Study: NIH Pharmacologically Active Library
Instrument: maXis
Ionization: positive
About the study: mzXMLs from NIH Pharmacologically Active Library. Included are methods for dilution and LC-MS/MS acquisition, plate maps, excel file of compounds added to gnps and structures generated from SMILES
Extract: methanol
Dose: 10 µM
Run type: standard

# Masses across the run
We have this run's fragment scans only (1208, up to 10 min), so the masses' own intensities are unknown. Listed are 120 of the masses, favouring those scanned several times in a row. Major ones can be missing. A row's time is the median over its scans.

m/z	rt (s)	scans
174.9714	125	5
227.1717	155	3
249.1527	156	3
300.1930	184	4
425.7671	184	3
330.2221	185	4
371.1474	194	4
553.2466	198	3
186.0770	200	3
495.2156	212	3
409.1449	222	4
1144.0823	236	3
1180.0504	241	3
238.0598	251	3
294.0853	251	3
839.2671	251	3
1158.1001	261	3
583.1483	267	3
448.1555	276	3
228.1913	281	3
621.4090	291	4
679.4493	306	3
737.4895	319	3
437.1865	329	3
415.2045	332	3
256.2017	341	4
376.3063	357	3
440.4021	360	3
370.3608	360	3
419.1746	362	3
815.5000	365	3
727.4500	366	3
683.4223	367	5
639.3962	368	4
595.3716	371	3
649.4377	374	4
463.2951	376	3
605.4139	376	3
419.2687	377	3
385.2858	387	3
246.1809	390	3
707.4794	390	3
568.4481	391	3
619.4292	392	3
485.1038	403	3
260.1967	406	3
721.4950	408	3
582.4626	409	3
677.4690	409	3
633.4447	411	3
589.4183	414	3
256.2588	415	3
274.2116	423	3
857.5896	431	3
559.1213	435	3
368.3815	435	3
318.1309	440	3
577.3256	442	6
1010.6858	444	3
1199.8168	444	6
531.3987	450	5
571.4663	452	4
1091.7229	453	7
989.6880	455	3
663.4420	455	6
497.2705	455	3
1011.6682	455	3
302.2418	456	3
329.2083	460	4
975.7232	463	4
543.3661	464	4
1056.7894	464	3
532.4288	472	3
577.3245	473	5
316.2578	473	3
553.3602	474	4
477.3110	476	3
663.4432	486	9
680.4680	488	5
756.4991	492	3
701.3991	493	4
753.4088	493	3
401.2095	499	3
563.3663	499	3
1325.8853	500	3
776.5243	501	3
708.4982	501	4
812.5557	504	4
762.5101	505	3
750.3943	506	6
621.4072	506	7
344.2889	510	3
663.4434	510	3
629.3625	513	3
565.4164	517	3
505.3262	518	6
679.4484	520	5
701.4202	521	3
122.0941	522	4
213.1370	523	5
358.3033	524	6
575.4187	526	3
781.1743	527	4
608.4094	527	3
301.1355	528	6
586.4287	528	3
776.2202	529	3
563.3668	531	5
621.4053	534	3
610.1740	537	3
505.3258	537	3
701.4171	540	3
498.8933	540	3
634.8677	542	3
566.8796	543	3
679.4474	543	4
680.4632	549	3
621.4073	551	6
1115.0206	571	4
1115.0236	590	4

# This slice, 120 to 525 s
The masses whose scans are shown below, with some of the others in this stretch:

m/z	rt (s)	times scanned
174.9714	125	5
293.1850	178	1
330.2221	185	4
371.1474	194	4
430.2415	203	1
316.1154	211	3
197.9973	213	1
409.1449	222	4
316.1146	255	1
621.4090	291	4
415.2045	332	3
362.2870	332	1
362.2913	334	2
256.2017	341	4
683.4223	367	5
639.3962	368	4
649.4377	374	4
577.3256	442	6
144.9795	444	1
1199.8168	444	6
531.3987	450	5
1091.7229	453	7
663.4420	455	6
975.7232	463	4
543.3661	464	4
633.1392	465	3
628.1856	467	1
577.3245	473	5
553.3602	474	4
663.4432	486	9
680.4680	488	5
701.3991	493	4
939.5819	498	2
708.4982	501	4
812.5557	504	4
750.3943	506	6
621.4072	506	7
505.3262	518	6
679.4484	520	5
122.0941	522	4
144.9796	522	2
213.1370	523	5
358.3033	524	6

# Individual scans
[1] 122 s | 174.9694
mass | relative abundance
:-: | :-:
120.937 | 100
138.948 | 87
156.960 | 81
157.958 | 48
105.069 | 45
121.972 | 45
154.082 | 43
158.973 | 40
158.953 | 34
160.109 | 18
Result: Reads as inorganic or metal-containing ion. A better scan would help confirm this. Estimated probability 0.77.

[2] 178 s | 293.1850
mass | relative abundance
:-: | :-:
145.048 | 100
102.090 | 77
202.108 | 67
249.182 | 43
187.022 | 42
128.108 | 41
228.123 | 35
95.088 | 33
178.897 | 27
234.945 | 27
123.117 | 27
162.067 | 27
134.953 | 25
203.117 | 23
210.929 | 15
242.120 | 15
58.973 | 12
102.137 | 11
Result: Tentative composition C16H25N2O3+. A better scan would help confirm this. Much of the strong signal is not assigned to this ion.

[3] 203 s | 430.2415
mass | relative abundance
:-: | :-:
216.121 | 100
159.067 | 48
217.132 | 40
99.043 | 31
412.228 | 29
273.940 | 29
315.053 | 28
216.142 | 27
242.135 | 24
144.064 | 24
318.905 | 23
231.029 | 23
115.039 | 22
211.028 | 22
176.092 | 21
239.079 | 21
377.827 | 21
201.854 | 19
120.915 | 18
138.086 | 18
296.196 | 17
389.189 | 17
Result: Losses from the precursor: H2O to 412.228. Likely COC(=O)CCC(=O)OCCN1C(C)(C)CC(OC(=O)CCC(=O)OC)CC1(C)C (C21H35NO8, [M+H]+). A better scan would help confirm this. Estimated probability 0.70.
Candidates for C21H35NO8 [M+H]+, with the chance of each: 0.70 COC(=O)CCC(=O)OCCN1C(C)(C)CC(OC(=O)CCC(=O)OC)CC1(C)C; 0.30 something else

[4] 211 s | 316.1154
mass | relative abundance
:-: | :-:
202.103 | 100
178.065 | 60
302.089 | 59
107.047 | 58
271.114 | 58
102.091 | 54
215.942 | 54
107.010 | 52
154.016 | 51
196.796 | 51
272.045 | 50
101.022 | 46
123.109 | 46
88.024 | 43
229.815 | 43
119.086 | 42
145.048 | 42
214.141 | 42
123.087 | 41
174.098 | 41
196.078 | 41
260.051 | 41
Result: Losses from the precursor: C4H8 to 260.051. The ion is C19H19NNaS+. This ion alone may not settle the call. Much of the strong signal is not assigned to this ion.

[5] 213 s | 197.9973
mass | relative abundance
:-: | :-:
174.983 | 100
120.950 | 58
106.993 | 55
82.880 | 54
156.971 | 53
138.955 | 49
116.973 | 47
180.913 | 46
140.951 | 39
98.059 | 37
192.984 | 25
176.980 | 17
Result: Tentative composition C6H4N3O3S+. This ion alone may not settle the call. Much of the strong signal is not assigned to this ion.

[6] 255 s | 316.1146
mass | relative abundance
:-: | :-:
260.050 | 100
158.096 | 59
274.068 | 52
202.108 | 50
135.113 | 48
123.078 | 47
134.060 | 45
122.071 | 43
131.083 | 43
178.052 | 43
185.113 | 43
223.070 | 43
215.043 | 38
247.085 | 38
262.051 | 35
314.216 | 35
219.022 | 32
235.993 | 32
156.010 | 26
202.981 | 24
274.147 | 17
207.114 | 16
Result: Losses from the precursor: C3H6 to 274.068, C4H8 to 260.050. Tentative composition C19H19NNaS+. This ion alone may not settle the call. Much of the strong signal is not assigned to this ion.

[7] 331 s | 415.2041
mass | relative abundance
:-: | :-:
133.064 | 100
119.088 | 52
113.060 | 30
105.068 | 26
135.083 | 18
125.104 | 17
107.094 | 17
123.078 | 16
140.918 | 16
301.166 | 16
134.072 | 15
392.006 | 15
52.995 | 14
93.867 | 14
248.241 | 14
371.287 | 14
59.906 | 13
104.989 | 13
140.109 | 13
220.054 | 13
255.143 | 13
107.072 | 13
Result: Tentative composition C26H27N2O3+. A better scan would help confirm this. Much of the strong signal is not assigned to this ion.

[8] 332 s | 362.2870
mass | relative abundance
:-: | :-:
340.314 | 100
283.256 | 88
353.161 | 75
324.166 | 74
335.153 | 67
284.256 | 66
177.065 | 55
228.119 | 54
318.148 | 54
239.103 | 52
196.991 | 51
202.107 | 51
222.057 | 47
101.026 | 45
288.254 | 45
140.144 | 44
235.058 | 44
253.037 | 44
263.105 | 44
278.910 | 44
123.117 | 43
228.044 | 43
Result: Tentative composition C19H40NO5+. A better scan would help confirm this. Much of the strong signal is not assigned to this ion.

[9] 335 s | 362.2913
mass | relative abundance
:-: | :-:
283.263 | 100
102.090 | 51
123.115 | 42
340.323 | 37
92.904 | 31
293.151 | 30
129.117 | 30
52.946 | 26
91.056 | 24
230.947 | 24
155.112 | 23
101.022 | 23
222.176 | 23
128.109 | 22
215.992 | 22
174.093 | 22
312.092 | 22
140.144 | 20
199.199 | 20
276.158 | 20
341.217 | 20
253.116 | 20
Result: Tentative composition C19H40NO5+. A better scan would help confirm this. Much of the strong signal is not assigned to this ion.

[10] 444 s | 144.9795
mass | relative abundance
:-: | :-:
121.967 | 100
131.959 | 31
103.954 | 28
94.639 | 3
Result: Reads as inorganic or metal-containing ion. Estimated probability 0.80.

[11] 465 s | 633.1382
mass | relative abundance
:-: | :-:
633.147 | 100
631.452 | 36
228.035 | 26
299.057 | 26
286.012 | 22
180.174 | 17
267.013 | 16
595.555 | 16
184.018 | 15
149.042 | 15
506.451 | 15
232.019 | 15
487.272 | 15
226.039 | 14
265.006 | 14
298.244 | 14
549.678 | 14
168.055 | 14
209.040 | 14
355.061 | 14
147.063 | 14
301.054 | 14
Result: Tentative composition C27H30NaO16+. This ion alone may not settle the call.

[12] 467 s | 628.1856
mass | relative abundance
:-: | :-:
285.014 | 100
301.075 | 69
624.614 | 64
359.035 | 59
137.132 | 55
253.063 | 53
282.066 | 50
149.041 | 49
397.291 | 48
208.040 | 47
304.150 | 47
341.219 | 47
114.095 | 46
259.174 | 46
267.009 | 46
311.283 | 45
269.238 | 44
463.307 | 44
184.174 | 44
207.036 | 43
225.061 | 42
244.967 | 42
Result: Fragments: 359.035 C17H11O9+, 301.075 C9H17O11+, 225.061 C7H13O8+, 137.132 C10H17+. Tentative composition C27H34NO16+.

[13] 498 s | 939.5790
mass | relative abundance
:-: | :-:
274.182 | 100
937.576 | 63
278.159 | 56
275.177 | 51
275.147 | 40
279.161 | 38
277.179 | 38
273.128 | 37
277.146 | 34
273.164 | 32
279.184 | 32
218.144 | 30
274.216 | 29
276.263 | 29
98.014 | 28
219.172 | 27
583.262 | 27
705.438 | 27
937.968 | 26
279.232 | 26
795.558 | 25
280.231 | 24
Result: Tentative composition C56H86NaO6P2+. This ion alone may not settle the call. Estimated probability 0.54.

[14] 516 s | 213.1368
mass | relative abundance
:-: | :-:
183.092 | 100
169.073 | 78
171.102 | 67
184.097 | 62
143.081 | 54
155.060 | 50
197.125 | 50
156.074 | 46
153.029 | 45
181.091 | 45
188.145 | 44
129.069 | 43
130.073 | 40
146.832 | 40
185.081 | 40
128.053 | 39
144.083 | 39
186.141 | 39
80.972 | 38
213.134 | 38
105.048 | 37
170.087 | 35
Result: Tentative composition C14H17N2+. A better scan would help confirm this. Much of the strong signal is not assigned to this ion.

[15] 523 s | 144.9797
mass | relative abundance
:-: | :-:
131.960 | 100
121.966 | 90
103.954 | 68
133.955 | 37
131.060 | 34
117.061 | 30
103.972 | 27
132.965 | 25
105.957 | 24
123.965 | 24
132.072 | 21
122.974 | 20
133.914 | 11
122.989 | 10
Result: Reads as inorganic or metal-containing ion. Estimated probability 0.80.

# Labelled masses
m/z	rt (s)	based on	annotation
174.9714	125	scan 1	probably an inorganic or metal-containing ion
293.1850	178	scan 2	tentatively C16H25N2O3+ (the spectrum may be mixed)
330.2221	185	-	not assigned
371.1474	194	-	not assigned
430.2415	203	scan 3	likely COC(=O)CCC(=O)OCCN1C(C)(C)CC(OC(=O)CCC(=O)OC)CC1(C)C, C21H35NO8 [M+H]+, usually a lab contaminant
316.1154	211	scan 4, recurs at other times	probably C19H19NNaS+ (the spectrum may be mixed) (perhaps background, or a peak's tail)
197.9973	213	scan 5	tentatively C6H4N3O3S+ (the spectrum may be mixed)
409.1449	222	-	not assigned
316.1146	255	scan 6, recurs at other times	tentatively C19H19NNaS+ (the spectrum may be mixed) (perhaps background, or a peak's tail)
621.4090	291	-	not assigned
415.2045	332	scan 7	tentatively C26H27N2O3+ (the spectrum may be mixed)
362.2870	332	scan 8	tentatively C19H40NO5+ (the spectrum may be mixed)
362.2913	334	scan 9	tentatively C19H40NO5+ (the spectrum may be mixed)
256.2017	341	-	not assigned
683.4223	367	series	probably an ethoxylated polymer, in a series with steps of C2H4O
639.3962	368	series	probably an ethoxylated polymer, in a series with steps of C2H4O
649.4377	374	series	probably an ethoxylated polymer, in a series with steps of C2H4O
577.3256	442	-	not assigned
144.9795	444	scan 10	probably an inorganic or metal-containing ion
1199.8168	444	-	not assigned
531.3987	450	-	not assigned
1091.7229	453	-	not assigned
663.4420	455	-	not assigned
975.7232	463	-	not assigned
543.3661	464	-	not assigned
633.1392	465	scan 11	tentatively C27H30NaO16+
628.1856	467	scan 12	tentatively C27H34NO16+
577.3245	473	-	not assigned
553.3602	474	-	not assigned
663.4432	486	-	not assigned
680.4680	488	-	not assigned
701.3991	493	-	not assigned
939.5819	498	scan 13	tentatively C56H86NaO6P2+
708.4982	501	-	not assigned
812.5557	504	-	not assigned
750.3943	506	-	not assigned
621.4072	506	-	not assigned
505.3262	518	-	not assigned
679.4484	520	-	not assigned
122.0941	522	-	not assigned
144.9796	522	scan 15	probably an inorganic or metal-containing ion
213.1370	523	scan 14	tentatively C14H17N2+ (the spectrum may be mixed)
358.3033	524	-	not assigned